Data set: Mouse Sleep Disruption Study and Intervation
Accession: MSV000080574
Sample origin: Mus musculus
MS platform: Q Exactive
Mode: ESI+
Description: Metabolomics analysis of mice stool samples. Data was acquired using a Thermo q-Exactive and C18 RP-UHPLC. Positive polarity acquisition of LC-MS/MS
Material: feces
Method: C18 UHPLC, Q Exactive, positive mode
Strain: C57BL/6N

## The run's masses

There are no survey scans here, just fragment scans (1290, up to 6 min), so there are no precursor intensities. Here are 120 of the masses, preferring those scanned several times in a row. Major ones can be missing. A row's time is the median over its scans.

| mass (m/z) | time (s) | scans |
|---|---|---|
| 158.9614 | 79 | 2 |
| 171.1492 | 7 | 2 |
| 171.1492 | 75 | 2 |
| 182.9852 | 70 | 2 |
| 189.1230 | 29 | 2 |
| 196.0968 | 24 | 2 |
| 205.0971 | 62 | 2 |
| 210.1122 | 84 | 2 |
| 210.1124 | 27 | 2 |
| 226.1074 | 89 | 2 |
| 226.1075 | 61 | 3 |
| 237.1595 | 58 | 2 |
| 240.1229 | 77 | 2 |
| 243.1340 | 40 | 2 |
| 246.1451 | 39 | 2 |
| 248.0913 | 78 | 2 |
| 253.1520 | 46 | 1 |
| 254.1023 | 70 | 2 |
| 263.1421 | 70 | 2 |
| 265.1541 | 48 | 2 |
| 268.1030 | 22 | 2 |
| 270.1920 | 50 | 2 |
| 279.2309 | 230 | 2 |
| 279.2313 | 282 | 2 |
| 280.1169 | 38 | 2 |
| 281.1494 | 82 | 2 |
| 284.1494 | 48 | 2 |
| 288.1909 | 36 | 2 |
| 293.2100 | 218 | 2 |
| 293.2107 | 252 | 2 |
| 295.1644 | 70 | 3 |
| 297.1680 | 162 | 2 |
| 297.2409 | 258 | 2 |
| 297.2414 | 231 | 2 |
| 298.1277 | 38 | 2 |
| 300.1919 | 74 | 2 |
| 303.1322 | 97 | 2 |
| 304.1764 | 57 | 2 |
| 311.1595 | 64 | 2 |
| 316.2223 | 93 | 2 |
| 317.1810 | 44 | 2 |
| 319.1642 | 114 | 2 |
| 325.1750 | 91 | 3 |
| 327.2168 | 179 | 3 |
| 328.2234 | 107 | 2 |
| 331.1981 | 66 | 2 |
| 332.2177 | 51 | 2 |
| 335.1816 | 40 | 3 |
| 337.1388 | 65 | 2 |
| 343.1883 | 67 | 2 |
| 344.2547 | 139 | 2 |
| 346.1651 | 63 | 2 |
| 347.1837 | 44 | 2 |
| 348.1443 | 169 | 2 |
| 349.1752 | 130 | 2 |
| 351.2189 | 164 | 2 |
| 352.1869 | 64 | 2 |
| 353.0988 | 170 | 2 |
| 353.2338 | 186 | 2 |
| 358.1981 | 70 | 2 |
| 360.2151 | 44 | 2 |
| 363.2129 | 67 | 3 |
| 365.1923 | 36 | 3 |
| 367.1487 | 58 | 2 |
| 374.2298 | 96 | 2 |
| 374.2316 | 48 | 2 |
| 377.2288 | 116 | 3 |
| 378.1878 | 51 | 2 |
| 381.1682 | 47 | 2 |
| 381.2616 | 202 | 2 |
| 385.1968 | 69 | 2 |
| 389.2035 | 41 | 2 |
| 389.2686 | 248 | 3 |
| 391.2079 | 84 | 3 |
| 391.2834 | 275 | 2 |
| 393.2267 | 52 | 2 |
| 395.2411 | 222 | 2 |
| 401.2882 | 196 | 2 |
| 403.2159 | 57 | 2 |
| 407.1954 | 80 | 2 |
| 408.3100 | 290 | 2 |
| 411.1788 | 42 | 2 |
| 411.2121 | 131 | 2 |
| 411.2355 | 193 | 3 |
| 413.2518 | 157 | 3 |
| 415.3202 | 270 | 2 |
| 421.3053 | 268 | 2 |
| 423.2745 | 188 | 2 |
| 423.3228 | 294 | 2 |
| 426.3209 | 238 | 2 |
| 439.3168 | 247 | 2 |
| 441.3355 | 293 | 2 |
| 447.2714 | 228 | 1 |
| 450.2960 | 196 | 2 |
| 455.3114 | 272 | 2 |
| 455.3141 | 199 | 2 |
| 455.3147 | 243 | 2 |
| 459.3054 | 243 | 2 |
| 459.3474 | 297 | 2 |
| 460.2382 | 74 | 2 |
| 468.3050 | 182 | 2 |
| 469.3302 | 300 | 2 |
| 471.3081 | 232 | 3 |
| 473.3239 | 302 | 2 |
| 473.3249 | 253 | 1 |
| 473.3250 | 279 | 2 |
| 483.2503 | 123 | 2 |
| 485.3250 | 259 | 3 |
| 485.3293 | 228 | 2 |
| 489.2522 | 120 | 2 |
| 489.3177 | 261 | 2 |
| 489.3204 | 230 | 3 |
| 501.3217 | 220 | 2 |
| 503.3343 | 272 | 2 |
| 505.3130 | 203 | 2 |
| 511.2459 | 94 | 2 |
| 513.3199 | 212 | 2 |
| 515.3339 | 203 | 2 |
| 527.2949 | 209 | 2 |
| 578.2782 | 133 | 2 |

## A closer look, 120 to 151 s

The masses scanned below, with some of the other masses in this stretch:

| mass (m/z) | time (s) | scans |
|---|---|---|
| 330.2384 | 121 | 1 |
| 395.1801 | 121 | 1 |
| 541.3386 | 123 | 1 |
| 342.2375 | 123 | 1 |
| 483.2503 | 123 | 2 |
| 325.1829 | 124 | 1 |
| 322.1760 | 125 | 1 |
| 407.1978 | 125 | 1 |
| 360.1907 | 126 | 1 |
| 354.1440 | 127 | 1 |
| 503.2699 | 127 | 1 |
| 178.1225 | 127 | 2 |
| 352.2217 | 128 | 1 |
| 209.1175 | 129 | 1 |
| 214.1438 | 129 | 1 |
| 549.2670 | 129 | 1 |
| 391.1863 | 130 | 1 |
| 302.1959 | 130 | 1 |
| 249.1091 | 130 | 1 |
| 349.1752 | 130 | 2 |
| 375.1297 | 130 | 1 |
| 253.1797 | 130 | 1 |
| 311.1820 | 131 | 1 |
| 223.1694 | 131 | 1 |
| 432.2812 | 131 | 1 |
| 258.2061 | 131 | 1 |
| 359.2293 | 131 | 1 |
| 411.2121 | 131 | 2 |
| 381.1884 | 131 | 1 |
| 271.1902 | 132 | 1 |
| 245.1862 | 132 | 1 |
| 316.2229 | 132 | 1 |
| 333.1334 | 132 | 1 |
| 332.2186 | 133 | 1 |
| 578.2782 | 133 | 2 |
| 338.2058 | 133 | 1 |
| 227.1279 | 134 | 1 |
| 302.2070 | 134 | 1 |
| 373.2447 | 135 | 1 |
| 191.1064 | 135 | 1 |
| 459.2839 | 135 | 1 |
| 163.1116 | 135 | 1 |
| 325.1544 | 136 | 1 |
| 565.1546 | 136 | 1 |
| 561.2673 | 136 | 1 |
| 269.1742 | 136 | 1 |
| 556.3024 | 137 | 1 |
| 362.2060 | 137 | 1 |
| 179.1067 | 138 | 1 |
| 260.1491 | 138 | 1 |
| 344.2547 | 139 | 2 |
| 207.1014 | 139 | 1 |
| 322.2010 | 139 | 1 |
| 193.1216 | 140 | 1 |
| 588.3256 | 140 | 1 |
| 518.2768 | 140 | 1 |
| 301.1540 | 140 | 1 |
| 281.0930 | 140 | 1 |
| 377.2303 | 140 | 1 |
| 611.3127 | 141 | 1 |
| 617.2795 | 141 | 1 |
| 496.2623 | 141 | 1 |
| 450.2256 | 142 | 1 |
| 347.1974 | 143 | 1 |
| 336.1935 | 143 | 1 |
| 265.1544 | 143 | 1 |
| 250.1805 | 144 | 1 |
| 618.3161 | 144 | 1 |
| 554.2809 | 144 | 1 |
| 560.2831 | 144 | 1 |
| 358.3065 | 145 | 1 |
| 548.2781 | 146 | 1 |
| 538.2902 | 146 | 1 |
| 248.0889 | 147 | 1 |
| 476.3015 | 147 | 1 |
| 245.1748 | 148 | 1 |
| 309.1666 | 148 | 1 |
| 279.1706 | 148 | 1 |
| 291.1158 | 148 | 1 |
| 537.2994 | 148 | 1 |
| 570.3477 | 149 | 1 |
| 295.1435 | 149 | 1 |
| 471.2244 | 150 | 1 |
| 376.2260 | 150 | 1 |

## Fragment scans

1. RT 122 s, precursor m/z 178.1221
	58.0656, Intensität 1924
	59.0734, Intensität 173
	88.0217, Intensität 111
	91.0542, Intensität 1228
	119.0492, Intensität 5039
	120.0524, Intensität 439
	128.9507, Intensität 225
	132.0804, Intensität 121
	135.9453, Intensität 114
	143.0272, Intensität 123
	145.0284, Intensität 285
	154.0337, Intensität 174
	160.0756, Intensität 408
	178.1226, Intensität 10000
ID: Composition C11H16NO+; not identified further. This scan alone may not settle the call. Confidence 0.98.
Possible structures for C11H16NO [M]+ (probability):
- (2-formylphenyl)methyl-trimethylazanium, C[N+](C)(C)Cc1ccccc1C=O, p=0.14
- trimethyl(phenacyl)azanium, C[N+](C)(C)CC(=O)c1ccccc1, p=0.08
- (3-formylphenyl)methyl-trimethylazanium, C[N+](C)(C)Cc1cccc(C=O)c1, p=0.05
- none of these, p=0.73
Annotated peaks:
- 58.0656 C3H8N+
- 91.0542 C7H7+ (C4H9NO lost)
- 119.0492 C8H7O+ (C3H9N lost)
- 178.1226 C11H16NO+ precursor

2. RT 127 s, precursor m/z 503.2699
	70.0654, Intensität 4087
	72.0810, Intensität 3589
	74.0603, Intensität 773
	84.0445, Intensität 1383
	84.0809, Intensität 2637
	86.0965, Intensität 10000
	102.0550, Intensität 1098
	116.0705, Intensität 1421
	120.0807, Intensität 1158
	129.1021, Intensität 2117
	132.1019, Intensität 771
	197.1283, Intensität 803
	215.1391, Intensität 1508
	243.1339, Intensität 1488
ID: Best ion formula, uncertain: C22H39N4O9+. Confidence 0.74.
Annotated peaks:
- 70.0654 C4H8N+
- 72.0810 C4H10N+
- 74.0603 C3H8NO+
- 84.0445 C4H6NO+
- 84.0809 C5H10N+
- 86.0965 C5H12N+
- 102.0550 C4H8NO2+
- 116.0705 C5H10NO2+
- 132.1019 C6H14NO2+
- 197.1283 C10H17N2O2+
- 215.1391 C10H19N2O3+
- 243.1339 C11H19N2O4+

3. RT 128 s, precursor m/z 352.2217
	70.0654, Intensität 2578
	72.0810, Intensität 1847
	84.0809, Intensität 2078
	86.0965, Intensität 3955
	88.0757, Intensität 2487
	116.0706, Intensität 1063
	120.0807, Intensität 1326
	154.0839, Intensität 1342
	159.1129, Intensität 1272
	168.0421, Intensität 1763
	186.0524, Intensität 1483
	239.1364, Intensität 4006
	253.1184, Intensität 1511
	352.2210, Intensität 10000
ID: C16H31N3NaO4+; most likely C16H31N3O4 as [M+Na]+. No structure assigned. Confidence 0.70.
Possible structures for C16H31N3O4 [M+Na]+ (probability):
- Val-Val-Ile, CCC(C)C(NC(=O)C(NC(=O)C(N)C(C)C)C(C)C)C(=O)O, p=0.10
- Val-Val-Leu, CC(C)CC(NC(=O)C(NC(=O)C(N)C(C)C)C(C)C)C(=O)O, p=0.03
- none of these, p=0.87
Annotated peaks:
- 70.0654 C4H8N+
- 72.0810 C4H10N+
- 84.0809 C5H10N+
- 86.0965 C5H12N+
- 88.0757 C4H10NO+
- 116.0706 C5H10NO2+
- 154.0839 C6H13NNaO2+
- 159.1129 C7H15N2O2+
- 239.1364 C10H20N2NaO3+
- 352.2210 C16H31N3NaO4+ precursor

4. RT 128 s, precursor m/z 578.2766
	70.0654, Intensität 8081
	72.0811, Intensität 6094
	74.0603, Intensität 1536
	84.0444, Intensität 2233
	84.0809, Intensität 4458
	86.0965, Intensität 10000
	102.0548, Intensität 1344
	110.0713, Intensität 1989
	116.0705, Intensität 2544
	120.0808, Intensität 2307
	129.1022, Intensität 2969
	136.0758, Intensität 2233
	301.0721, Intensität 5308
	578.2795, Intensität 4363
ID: C25H41N5NaO9+; most likely C25H41N5O9 as [M+Na]+. No structure assigned. This scan alone may not settle the call. Confidence 0.82.
Annotated peaks:
- 70.0654 C4H8N+
- 72.0811 C4H10N+
- 74.0603 C3H8NO+
- 84.0444 C4H6NO+
- 84.0809 C5H10N+
- 86.0965 C5H12N+
- 102.0548 C4H8NO2+
- 110.0713 C5H8N3+
- 116.0705 C5H10NO2+
- 136.0758 C8H10NO+
- 578.2795 C25H41N5NaO9+ precursor

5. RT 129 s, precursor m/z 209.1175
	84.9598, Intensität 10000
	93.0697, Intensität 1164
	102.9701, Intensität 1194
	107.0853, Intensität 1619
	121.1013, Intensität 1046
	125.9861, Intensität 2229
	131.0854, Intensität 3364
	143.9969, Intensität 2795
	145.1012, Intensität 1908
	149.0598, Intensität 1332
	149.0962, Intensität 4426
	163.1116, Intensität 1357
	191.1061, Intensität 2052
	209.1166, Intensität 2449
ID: Composition C12H17O3+; not identified further. Confidence 1.00.
Possible structures (probability):
- 12-hydroxyjasmonic acid, O=C(O)CC1CCC(=O)C1CC=CCCO as [M+H-H2O]+, p=0.08
- 4'-hydroxyjasmonic acid, CC(O)C=CCC1C(=O)CCC1CC(=O)O as [M+H-H2O]+, p=0.04
- 2-[4-oxo-5-[(Z)-pent-2-enyl]cyclopent-2-en-1-yl]acetic acid, CCC=CCC1C(=O)C=CC1CC(=O)O as [M+H]+, p=0.04
- none of these, p=0.84
Annotated peaks:
- 93.0697 C7H9+
- 107.0853 C8H11+
- 121.1013 C9H13+ (C3H4O3 lost)
- 131.0854 C10H11+ (C2H6O3 lost)
- 145.1012 C11H13+ (CH2O2 + H2O lost)
- 149.0598 C9H9O2+ (C3H8O lost)
- 149.0962 C10H13O+ (C2H4O2 lost)
- 163.1116 C11H15O+ (CH2O2 lost)
- 191.1061 C12H15O2+ (H2O lost)
- 209.1166 C12H17O3+ precursor

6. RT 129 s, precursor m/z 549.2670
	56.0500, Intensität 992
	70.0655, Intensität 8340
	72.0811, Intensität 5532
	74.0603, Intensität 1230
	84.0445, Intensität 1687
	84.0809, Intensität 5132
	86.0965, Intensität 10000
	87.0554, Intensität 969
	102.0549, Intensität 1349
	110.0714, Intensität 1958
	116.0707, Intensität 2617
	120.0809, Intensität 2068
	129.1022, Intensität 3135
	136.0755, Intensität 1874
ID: Best ion formula, uncertain: C30H37N4O6+. This ion alone may not settle the call. Confidence 0.51.
Annotated peaks:
- 56.0500 C3H6N+
- 70.0655 C4H8N+
- 72.0811 C4H10N+
- 74.0603 C3H8NO+
- 84.0445 C4H6NO+
- 84.0809 C5H10N+
- 86.0965 C5H12N+
- 87.0554 C3H7N2O+
- 102.0549 C4H8NO2+
- 110.0714 C5H8N3+
- 116.0707 C5H10NO2+
- 136.0755 C8H10NO+

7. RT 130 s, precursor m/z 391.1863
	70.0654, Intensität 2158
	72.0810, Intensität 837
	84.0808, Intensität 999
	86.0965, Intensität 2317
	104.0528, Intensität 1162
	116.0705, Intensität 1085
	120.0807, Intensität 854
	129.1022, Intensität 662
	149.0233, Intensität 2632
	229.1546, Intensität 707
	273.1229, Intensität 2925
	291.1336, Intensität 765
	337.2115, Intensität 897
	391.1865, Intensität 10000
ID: Small ions: 116.0705 C5H10NO2+, 86.0965 C5H12N+, 84.0808 C5H10N+, 72.0810 C4H10N+, 70.0654 C4H8N+. Ranked ion formulas (unconfirmed): C20H27N2O6+ 0.26. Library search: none.

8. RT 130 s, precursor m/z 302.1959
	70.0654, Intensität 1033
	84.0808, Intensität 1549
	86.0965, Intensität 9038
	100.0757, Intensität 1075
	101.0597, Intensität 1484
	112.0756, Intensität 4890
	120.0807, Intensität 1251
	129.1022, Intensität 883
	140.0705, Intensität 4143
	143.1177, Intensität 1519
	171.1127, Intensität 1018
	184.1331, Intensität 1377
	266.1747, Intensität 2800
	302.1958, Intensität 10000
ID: C15H28NO5+; most likely C15H27NO5 as [M+H]+. No structure assigned. This scan alone may not settle the call. Confidence 0.85.
Annotated peaks:
- 70.0654 C4H8N+
- 84.0808 C5H10N+
- 86.0965 C5H12N+
- 100.0757 C5H10NO+
- 101.0597 C5H9O2+
- 112.0756 C6H10NO+
- 140.0705 C7H10NO2+
- 184.1331 C10H18NO2+
- 266.1747 C15H24NO3+ (2 H2O lost)
- 302.1958 C15H28NO5+ precursor

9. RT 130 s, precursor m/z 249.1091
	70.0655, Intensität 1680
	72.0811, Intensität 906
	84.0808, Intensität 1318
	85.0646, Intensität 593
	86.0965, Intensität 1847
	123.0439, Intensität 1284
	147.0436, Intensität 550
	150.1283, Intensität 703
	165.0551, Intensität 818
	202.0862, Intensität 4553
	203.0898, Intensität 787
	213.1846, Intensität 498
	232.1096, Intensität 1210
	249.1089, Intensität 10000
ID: Small ions: 86.0965 C5H12N+, 84.0808 C5H10N+, 72.0811 C4H10N+, 70.0655 C4H8N+. No formula scored well. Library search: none.

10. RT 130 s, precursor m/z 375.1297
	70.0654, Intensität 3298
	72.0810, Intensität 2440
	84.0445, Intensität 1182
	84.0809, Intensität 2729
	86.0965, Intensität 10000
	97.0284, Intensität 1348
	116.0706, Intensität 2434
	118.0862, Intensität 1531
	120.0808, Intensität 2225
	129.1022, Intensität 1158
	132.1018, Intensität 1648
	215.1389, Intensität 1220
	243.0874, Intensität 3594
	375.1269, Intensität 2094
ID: C17H19N4O6+; most likely C17H18N4O6 as [M+H]+. No structure assigned. This scan alone may not settle the call. Confidence 0.80.
Possible structures for C17H18N4O6 [M+H]+ (probability):
- Vitamin B2 aldehyde, Cc1cc2nc3c(=O)[nH]c(=O)nc-3n(CC(O)C(O)C(O)C=O)c2cc1C, p=0.27
- Cc1cc2nc3c(=O)[nH]c(=O)nc-3n(CC3OC(O)C(O)C3O)c2cc1C, p=0.10
- none of these, p=0.63
Annotated peaks:
- 70.0654 C4H8N+
- 72.0810 C4H10N+
- 84.0445 C4H6NO+
- 84.0809 C5H10N+
- 86.0965 C5H12N+
- 97.0284 C5H5O2+
- 116.0706 C5H10NO2+
- 118.0862 C5H12NO2+
- 243.0874 C12H11N4O2+
- 375.1269 C17H19N4O6+ precursor

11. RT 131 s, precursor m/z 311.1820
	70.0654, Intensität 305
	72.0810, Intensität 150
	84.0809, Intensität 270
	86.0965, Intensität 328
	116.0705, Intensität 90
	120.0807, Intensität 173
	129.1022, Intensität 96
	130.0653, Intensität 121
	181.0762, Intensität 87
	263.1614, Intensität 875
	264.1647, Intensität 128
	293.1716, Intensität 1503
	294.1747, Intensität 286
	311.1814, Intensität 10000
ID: Mass differences fit H2O to 293.1716. Small ions: 130.0653 C9H8N+, 116.0705 C5H10NO2+, 86.0965 C5H12N+, 84.0809 C5H10N+, 72.0810 C4H10N+, 70.0654 C4H8N+. Ranked ion formulas (unconfirmed): C12H27N2O7+ 0.15. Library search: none.

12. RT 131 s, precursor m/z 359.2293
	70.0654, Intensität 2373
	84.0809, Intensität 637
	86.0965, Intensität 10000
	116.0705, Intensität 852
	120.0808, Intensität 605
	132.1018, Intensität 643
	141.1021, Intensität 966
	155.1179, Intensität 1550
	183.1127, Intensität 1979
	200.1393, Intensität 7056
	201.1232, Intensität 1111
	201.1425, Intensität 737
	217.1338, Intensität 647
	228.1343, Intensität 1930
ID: [M+H]+ of C16H30N4O5; a weak lead is Asn-Leu-Ile, CCC(C)C(NC(=O)C(CC(C)C)NC(=O)C(N)CC(N)=O)C(=O)O or something close to it. Confidence 0.52. Likely class: Polypeptides.
Annotated peaks:
- 70.0654 C4H8N+
- 84.0809 C5H10N+
- 86.0965 C5H12N+
- 116.0705 C5H10NO2+
- 132.1018 C6H14NO2+
- 141.1021 C7H13N2O+
- 155.1179 C8H15N2O+
- 183.1127 C9H15N2O2+
- 200.1393 C9H18N3O2+
- 201.1232 C9H17N2O3+
- 217.1338 C13H17N2O+
- 228.1343 C10H18N3O3+

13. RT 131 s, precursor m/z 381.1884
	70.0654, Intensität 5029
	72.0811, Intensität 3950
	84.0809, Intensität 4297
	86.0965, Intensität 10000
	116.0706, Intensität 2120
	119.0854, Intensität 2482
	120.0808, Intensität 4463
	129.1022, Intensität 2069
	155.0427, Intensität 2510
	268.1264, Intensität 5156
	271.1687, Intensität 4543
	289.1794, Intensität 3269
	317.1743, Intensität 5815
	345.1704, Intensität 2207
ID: Mass differences fit CH2O2 + H2O to 317.1743. Small ions: 119.0854 C9H11+, 116.0706 C5H10NO2+, 86.0965 C5H12N+, 84.0809 C5H10N+, 72.0811 C4H10N+, 70.0654 C4H8N+. No formula scored well. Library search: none.

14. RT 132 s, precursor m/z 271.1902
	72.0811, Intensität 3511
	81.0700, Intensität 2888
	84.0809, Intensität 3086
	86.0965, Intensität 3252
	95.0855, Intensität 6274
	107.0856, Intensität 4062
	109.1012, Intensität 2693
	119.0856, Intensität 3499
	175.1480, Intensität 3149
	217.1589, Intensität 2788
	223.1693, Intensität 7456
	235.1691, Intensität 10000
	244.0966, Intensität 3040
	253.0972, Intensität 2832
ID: Mass differences fit 2 H2O to 235.1691, 3 H2O to 217.1589. Small ions: 109.1012 C8H13+, 107.0856 C8H11+, 95.0855 C7H11+, 86.0965 C5H12N+, 84.0809 C5H10N+, 81.0700 C6H9+, 72.0811 C4H10N+. No formula scored well. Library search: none.

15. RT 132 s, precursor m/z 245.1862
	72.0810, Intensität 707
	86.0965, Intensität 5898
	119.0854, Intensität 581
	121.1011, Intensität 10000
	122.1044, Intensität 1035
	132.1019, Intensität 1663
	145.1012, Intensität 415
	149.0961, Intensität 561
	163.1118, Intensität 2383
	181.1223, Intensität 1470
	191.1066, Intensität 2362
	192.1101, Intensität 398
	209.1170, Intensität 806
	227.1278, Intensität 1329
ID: [M+H]+ of C12H24N2O3; a weak lead is Leucylleucine, CC(C)CC(N)C(=O)NC(CC(C)C)C(=O)O or something close to it. Confidence 0.61.
Possible structures for C12H24N2O3 [M+H]+ (probability):
- Leucylleucine, CC(C)CC(N)C(=O)NC(CC(C)C)C(=O)O, p=0.05
- Isoleucylisoleucine, CCC(C)C(N)C(=O)NC(C(=O)O)C(C)CC, p=0.05
- H-Leu-Ile-OH, CCC(C)C(NC(=O)C(N)CC(C)C)C(=O)O, p=0.03
- none of these, p=0.87
Annotated peaks:
- 72.0810 C4H10N+
- 86.0965 C5H12N+
- 119.0854 C9H11+
- 121.1011 C9H13+
- 132.1019 C6H14NO2+
- 145.1012 C11H13+
- 149.0961 C10H13O+
- 163.1118 C11H15O+
- 181.1223 C11H17O2+

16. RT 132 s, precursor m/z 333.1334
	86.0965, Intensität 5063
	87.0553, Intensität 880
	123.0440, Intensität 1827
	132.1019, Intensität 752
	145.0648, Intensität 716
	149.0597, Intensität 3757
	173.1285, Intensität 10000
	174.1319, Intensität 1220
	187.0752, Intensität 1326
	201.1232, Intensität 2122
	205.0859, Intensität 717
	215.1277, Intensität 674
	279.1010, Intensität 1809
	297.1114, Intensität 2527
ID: Mass differences fit 2 H2O to 297.1114, 3 H2O to 279.1010, C6H10O4 to 187.0752. Small ions: 87.0553 C3H7N2O+, 86.0965 C5H12N+. No formula scored well. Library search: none.

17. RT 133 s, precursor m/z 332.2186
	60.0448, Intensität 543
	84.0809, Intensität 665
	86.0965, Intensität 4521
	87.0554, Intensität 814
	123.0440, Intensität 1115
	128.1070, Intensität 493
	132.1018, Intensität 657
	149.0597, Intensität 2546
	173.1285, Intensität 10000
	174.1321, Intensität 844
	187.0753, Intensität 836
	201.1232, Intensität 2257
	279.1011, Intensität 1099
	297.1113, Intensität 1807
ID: [M+H]+ of C15H29N3O5; a weak lead is Ser-Ile-Ile, CCC(C)C(NC(=O)C(NC(=O)C(N)CO)C(C)CC)C(=O)O or something close to it. Confidence 0.51. Likely class: Carboxylic acids and derivatives.
Possible structures for C15H29N3O5 [M+H]+ (probability):
- Ser-Ile-Ile, CCC(C)C(NC(=O)C(NC(=O)C(N)CO)C(C)CC)C(=O)O, p=0.09
- Ser-Leu-Leu, CC(C)CC(NC(=O)C(CC(C)C)NC(=O)C(N)CO)C(=O)O, p=0.04
- Ser-Ile-Leu, CCC(C)C(NC(=O)C(N)CO)C(=O)NC(CC(C)C)C(=O)O, p=0.03
- none of these, p=0.84
Annotated peaks:
- 60.0448 C2H6NO+
- 84.0809 C5H10N+
- 86.0965 C5H12N+
- 87.0554 C3H7N2O+
- 123.0440 C7H7O2+
- 128.1070 C7H14NO+
- 132.1018 C6H14NO2+
- 149.0597 C9H9O2+
- 173.1285 C8H17N2O2+
- 201.1232 C9H17N2O3+

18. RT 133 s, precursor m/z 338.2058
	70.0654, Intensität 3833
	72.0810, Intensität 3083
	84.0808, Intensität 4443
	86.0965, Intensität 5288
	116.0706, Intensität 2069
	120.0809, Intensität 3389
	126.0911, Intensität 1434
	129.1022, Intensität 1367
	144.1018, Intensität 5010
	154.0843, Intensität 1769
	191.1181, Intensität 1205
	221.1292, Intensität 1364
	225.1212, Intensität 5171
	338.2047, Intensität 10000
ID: C15H29N3NaO4+; most likely C15H29N3O4 as [M+Na]+. No structure assigned. This scan alone may not settle the call. Confidence 0.78.
Annotated peaks:
- 70.0654 C4H8N+
- 72.0810 C4H10N+
- 84.0808 C5H10N+
- 86.0965 C5H12N+
- 116.0706 C5H10NO2+
- 126.0911 C7H12NO+
- 144.1018 C7H14NO2+
- 154.0843 C6H13NNaO2+
- 221.1292 C12H17N2O2+
- 225.1212 C9H18N2NaO3+
- 338.2047 C15H29N3NaO4+ precursor

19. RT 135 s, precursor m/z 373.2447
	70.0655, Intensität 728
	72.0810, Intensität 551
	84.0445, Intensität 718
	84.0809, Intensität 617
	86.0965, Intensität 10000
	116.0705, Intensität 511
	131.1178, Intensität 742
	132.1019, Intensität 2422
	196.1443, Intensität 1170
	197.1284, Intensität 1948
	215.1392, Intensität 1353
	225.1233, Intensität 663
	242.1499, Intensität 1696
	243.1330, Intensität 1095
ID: [M+H]+ of C17H32N4O5; a weak lead is Gln-Leu-Ile, CCC(C)C(NC(=O)C(CC(C)C)NC(=O)C(N)CCC(N)=O)C(=O)O or something close to it. Confidence 0.51. Likely class: Carboxylic acids and derivatives.
Annotated peaks:
- 70.0655 C4H8N+
- 72.0810 C4H10N+
- 84.0445 C4H6NO+
- 84.0809 C5H10N+
- 86.0965 C5H12N+
- 116.0705 C5H10NO2+
- 131.1178 C6H15N2O+
- 132.1019 C6H14NO2+
- 196.1443 C10H18N3O+
- 197.1284 C10H17N2O2+
- 215.1392 C10H19N2O3+
- 225.1233 C11H17N2O3+
- 242.1499 C11H20N3O3+
- 243.1330 C11H19N2O4+

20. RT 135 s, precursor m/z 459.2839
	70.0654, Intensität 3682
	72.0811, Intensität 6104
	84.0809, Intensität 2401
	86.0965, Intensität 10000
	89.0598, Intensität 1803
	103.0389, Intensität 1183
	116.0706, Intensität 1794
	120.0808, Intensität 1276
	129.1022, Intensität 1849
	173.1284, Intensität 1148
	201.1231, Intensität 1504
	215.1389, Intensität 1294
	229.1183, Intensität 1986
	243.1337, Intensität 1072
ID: Best ion formula, uncertain: C21H39N4O7+. Confidence 0.70.
Annotated peaks:
- 70.0654 C4H8N+
- 72.0811 C4H10N+
- 84.0809 C5H10N+
- 86.0965 C5H12N+
- 89.0598 C4H9O2+
- 103.0389 C4H7O3+
- 116.0706 C5H10NO2+
- 173.1284 C8H17N2O2+
- 201.1231 C9H17N2O3+
- 215.1389 C10H19N2O3+
- 229.1183 C10H17N2O4+
- 243.1337 C11H19N2O4+

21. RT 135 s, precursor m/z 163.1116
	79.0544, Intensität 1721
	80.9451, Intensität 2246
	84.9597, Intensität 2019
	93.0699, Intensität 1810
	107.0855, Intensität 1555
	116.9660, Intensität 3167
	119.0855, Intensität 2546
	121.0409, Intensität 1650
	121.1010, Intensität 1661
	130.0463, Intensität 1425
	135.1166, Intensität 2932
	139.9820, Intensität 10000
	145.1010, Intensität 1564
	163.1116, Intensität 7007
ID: Best ion formula, uncertain: C11H15O+.

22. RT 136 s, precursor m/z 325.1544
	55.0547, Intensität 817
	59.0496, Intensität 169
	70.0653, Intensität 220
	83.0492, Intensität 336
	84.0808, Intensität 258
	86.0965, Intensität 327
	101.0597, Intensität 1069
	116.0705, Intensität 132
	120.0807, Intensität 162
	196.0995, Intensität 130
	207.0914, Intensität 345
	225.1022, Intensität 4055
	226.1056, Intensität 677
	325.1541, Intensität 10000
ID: Ranked ion formulas (unconfirmed): C19H21N2O3+ 0.68. If right, neutral C19H20N2O3, [M+H]+. Under C19H21N2O3+: peaks explained: 225.1022 C14H13N2O+, 207.0914 C14H11N2+, 101.0597 C5H9O2+, 86.0965 C5H12N+, 84.0808 C5H10N+, 83.0492 C5H7O+, 70.0653 C4H8N+, 59.0496 C3H7O+, 55.0547 C4H7+. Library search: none.

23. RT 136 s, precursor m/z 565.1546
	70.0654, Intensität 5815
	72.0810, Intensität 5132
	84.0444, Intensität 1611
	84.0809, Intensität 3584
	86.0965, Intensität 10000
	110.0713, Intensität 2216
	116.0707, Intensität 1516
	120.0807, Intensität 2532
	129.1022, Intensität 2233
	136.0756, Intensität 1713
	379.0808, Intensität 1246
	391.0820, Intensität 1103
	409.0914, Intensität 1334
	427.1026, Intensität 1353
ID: Small ions: 116.0707 C5H10NO2+, 86.0965 C5H12N+, 84.0809 C5H10N+, 84.0444 C4H6NO+, 72.0810 C4H10N+, 70.0654 C4H8N+. No formula scored well. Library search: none.

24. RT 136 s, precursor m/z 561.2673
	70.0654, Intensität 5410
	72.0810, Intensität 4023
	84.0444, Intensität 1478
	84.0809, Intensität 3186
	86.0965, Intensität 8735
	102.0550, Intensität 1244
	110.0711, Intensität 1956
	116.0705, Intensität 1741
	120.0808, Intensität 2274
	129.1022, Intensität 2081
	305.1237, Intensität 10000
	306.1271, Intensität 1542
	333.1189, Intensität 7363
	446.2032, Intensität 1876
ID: Small ions: 116.0705 C5H10NO2+, 102.0550 C4H8NO2+, 86.0965 C5H12N+, 84.0809 C5H10N+, 84.0444 C4H6NO+, 72.0810 C4H10N+, 70.0654 C4H8N+. No formula scored well. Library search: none.

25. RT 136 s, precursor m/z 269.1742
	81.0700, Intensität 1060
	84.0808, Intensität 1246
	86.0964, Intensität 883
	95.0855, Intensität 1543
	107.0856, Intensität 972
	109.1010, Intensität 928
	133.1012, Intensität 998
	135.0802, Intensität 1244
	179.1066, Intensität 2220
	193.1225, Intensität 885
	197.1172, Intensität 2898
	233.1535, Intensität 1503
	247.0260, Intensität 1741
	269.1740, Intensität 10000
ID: Mass differences fit 2 H2O to 233.1535. Small ions: 133.1012 C10H13+, 109.1010 C8H13+, 107.0856 C8H11+, 95.0855 C7H11+, 86.0964 C5H12N+, 84.0808 C5H10N+, 81.0700 C6H9+. No formula scored well. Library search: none.

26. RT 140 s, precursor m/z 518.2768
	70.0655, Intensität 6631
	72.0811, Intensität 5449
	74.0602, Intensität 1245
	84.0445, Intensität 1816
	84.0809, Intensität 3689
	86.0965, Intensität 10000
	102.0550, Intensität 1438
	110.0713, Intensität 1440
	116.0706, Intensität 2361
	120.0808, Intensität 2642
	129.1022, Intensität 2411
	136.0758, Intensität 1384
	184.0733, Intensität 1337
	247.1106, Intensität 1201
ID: Best ion formula, uncertain: C22H40N5O9+. This ion alone may not settle the call. Confidence 0.75.
Annotated peaks:
- 70.0655 C4H8N+
- 72.0811 C4H10N+
- 74.0602 C3H8NO+
- 84.0445 C4H6NO+
- 84.0809 C5H10N+
- 86.0965 C5H12N+
- 102.0550 C4H8NO2+
- 110.0713 C5H8N3+
- 116.0706 C5H10NO2+
- 136.0758 C8H10NO+
- 247.1106 C18H15O+

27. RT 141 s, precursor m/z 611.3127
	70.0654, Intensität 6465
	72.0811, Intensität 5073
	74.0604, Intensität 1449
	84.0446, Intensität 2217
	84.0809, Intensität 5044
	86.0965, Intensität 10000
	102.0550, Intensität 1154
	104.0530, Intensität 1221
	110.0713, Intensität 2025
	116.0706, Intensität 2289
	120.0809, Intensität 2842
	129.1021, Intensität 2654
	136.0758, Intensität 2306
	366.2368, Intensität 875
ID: Small ions: 116.0706 C5H10NO2+, 102.0550 C4H8NO2+, 86.0965 C5H12N+, 84.0809 C5H10N+, 84.0446 C4H6NO+, 74.0604 C3H8NO+, 72.0811 C4H10N+, 70.0654 C4H8N+. No formula scored well. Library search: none.

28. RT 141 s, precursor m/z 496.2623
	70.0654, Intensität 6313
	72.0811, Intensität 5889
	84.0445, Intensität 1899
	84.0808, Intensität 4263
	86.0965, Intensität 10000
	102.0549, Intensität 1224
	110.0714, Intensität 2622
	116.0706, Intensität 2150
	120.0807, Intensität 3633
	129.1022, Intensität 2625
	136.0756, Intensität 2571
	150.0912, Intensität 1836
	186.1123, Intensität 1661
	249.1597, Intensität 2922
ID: Small ions: 116.0706 C5H10NO2+, 102.0549 C4H8NO2+, 86.0965 C5H12N+, 84.0808 C5H10N+, 84.0445 C4H6NO+, 72.0811 C4H10N+, 70.0654 C4H8N+. No formula scored well. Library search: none.

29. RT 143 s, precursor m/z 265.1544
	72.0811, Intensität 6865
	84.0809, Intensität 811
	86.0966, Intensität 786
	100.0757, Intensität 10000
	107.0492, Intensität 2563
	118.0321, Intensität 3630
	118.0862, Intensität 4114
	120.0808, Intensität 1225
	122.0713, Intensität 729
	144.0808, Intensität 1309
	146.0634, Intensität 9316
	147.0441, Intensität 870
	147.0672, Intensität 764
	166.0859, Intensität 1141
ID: Likely Valylphenylalanine, CC(C)C(N)C(=O)NC(Cc1ccccc1)C(=O)O or a close isomer (C14H20N2O3, [M+H]+). Confidence 0.70. Likely class: Carboxylic acids and derivatives. This scan alone may not settle the call.
Annotated peaks:
- 72.0811 C4H10N+
- 84.0809 C5H10N+
- 86.0966 C5H12N+
- 100.0757 C5H10NO+
- 107.0492 C7H7O+
- 118.0862 C5H12NO2+
- 144.0808 C10H10N+
- 147.0441 C9H7O2+
- 166.0859 C9H12NO2+ (C5H9NO lost)

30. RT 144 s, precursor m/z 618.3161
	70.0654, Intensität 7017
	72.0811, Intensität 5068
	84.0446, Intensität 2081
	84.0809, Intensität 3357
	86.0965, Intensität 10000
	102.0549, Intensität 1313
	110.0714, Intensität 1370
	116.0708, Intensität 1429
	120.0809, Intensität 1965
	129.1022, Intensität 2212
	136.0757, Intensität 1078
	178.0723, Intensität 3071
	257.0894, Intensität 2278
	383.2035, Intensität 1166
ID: Small ions: 116.0708 C5H10NO2+, 102.0549 C4H8NO2+, 86.0965 C5H12N+, 84.0809 C5H10N+, 84.0446 C4H6NO+, 72.0811 C4H10N+, 70.0654 C4H8N+. No formula scored well. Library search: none.

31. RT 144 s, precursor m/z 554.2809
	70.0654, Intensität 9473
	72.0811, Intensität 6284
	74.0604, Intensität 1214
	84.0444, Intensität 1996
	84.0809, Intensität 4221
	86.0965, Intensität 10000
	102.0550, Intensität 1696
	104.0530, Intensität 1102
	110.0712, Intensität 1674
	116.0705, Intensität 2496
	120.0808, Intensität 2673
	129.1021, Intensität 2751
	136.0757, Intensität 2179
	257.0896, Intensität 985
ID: Best ion formula, uncertain: C25H40N5O9+. This ion alone may not settle the call. Confidence 0.52.
Annotated peaks:
- 70.0654 C4H8N+
- 72.0811 C4H10N+
- 74.0604 C3H8NO+
- 84.0444 C4H6NO+
- 84.0809 C5H10N+
- 86.0965 C5H12N+
- 102.0550 C4H8NO2+
- 110.0712 C5H8N3+
- 116.0705 C5H10NO2+
- 136.0757 C8H10NO+

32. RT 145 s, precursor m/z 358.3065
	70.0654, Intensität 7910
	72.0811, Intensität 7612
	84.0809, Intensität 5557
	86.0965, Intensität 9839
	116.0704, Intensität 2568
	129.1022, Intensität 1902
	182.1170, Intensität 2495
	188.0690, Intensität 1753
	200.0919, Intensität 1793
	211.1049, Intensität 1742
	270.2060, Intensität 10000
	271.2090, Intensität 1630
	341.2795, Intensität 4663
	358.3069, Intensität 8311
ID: C19H40N3O3+; most likely C19H39N3O3 as [M+H]+. No structure assigned. Confidence 0.78.
Possible structures for C19H39N3O3 [M+H]+ (probability):
- NCCCCNCCCNC(=O)CCCCCCCCCCC(=O)O (in silico), p=0.11
- none of these, p=0.89
Annotated peaks:
- 70.0654 C4H8N+
- 72.0811 C4H10N+
- 84.0809 C5H10N+
- 86.0965 C5H12N+
- 116.0704 C5H10NO2+
- 182.1170 C10H16NO2+
- 270.2060 C15H28NO3+ (C4H12N2 lost)
- 341.2795 C19H37N2O3+ (NH3 lost)
- 358.3069 C19H40N3O3+ precursor

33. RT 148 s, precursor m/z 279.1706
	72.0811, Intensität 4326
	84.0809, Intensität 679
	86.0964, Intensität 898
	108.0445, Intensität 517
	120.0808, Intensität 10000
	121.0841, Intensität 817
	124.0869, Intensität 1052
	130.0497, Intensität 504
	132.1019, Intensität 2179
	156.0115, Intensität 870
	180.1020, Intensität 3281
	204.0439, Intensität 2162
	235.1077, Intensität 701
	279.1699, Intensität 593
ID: C15H23N2O3+; most likely C15H22N2O3 as [M+H]+. No structure assigned. Confidence 0.83.
Annotated peaks:
- 72.0811 C4H10N+
- 84.0809 C5H10N+
- 86.0964 C5H12N+
- 108.0445 C6H6NO+
- 130.0497 C5H8NO3+
- 132.1019 C6H14NO2+
- 180.1020 C10H14NO2+ (C5H9NO lost)
- 235.1077 C12H15N2O3+ (C3H8 lost)
- 279.1699 C15H23N2O3+ precursor

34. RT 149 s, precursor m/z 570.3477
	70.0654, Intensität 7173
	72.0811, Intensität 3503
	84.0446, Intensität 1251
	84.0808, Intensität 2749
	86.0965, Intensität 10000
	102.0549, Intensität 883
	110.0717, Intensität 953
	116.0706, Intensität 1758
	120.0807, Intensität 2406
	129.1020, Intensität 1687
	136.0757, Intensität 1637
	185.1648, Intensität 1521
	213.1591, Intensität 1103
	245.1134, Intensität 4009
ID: Composition C27H48N5O8+; not identified further. Confidence 0.93.
Annotated peaks:
- 70.0654 C4H8N+
- 72.0811 C4H10N+
- 84.0446 C4H6NO+
- 84.0808 C5H10N+
- 86.0965 C5H12N+
- 102.0549 C4H8NO2+
- 110.0717 C5H8N3+
- 116.0706 C5H10NO2+
- 136.0757 C8H10NO+
- 185.1648 C10H21N2O+
- 213.1591 C11H21N2O2+
- 245.1134 C10H17N2O5+

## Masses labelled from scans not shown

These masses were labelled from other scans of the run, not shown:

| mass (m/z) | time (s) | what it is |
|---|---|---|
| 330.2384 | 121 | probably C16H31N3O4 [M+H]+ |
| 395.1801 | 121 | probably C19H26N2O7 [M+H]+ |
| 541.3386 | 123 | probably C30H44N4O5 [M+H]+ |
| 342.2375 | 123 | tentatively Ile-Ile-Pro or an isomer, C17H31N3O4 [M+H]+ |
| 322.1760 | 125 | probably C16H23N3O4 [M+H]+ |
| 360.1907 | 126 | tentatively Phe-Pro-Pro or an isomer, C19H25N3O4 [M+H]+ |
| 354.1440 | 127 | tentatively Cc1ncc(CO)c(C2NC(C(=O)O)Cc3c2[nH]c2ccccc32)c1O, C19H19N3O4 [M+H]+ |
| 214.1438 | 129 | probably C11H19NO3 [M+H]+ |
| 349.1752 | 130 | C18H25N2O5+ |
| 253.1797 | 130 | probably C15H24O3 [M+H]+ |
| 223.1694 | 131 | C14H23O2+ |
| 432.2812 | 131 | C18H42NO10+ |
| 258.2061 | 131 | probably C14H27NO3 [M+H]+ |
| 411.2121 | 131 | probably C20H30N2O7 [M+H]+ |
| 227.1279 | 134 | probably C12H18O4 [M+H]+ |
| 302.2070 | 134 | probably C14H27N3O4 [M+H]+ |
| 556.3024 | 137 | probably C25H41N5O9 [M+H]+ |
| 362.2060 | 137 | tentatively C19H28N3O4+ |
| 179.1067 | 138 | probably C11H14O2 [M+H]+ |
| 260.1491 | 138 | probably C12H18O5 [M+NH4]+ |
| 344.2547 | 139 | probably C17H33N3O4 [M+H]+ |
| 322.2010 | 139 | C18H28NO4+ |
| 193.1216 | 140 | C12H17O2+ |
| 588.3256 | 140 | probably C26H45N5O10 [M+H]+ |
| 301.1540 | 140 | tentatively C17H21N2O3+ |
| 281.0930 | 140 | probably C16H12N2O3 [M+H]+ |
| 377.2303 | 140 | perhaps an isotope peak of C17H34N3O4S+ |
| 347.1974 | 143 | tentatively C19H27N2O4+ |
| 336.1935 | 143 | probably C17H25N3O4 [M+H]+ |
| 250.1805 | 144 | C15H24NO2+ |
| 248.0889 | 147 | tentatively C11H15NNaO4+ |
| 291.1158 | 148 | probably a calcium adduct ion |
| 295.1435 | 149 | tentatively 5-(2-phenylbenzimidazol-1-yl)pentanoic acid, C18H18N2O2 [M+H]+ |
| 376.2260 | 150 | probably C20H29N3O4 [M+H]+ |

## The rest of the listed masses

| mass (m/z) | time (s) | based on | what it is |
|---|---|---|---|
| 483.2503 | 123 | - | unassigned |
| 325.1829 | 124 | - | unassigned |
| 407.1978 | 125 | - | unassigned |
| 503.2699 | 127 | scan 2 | tentatively C22H39N4O9+ |
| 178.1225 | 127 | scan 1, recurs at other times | probably C11H16NO+ (perhaps background, or a peak's tail) |
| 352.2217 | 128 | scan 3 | probably C16H31N3O4 [M+Na]+ |
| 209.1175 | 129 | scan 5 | C12H17O3+ |
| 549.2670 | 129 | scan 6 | tentatively C30H37N4O6+ |
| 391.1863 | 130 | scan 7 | unassigned |
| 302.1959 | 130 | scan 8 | probably C15H27NO5 [M+H]+ |
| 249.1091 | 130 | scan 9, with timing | probably [M+Na]+ of the molecule that gives 227.1279 (C12H18O4) |
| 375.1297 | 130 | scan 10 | probably C17H18N4O6 [M+H]+ |
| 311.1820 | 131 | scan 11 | unassigned |
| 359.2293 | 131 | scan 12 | tentatively Asn-Leu-Ile or an isomer, C16H30N4O5 [M+H]+ |
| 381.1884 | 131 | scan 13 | unassigned |
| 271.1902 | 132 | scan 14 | unassigned |
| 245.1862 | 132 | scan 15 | tentatively Leucylleucine or an isomer, C12H24N2O3 [M+H]+ |
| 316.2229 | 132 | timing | probably [M+H]+ of the molecule that gives 338.2058 (C15H29N3O4) |
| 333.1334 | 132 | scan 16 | unassigned |
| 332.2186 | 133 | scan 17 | tentatively Ser-Ile-Ile or an isomer, C15H29N3O5 [M+H]+ |
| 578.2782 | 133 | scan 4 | probably C25H41N5O9 [M+Na]+ |
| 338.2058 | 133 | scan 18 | probably C15H29N3O4 [M+Na]+ |
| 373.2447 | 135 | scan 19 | tentatively Gln-Leu-Ile or an isomer, C17H32N4O5 [M+H]+ |
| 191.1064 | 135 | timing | probably [M+H-2H2O]+ of the molecule that gives 227.1279 (C12H18O4) |
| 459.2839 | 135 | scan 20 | tentatively C21H39N4O7+ |
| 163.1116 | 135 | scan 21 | tentatively C11H15O+ |
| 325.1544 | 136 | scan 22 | unassigned |
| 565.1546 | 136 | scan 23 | unassigned |
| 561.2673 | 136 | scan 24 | unassigned |
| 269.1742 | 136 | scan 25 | unassigned |
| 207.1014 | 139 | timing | probably [M+H-2H2O]+ of the molecule that gives 260.1491 (C12H18O5) |
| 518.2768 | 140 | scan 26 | tentatively C22H40N5O9+ |
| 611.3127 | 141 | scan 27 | unassigned |
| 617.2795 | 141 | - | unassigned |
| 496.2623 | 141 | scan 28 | unassigned |
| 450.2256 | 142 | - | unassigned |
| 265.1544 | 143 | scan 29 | likely Valylphenylalanine or an isomer, C14H20N2O3 [M+H]+ |
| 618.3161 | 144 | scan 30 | unassigned |
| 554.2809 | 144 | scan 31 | tentatively C25H40N5O9+ |
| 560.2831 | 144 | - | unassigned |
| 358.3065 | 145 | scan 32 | probably C19H39N3O3 [M+H]+ |
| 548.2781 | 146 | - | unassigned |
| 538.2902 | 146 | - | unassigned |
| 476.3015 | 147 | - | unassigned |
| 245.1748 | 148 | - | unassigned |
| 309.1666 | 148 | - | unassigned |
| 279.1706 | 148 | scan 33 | probably C15H22N2O3 [M+H]+ |
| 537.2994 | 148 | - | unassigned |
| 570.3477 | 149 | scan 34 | C27H48N5O8+ |
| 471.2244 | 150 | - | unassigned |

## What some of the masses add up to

- At 133 s, 2 masses probably come from one molecule, C15H29N3O4: 338.2058 [M+Na]+ and 316.2229 [M+H]+.
- At 134 s, 3 masses probably come from one molecule, C12H18O4: 227.1279 [M+H]+, 249.1091 [M+Na]+ and 191.1064 [M+H-2H2O]+.
- At 138 s, 2 masses probably come from one molecule, C12H18O5: 260.1491 [M+NH4]+ and 207.1014 [M+H-2H2O]+.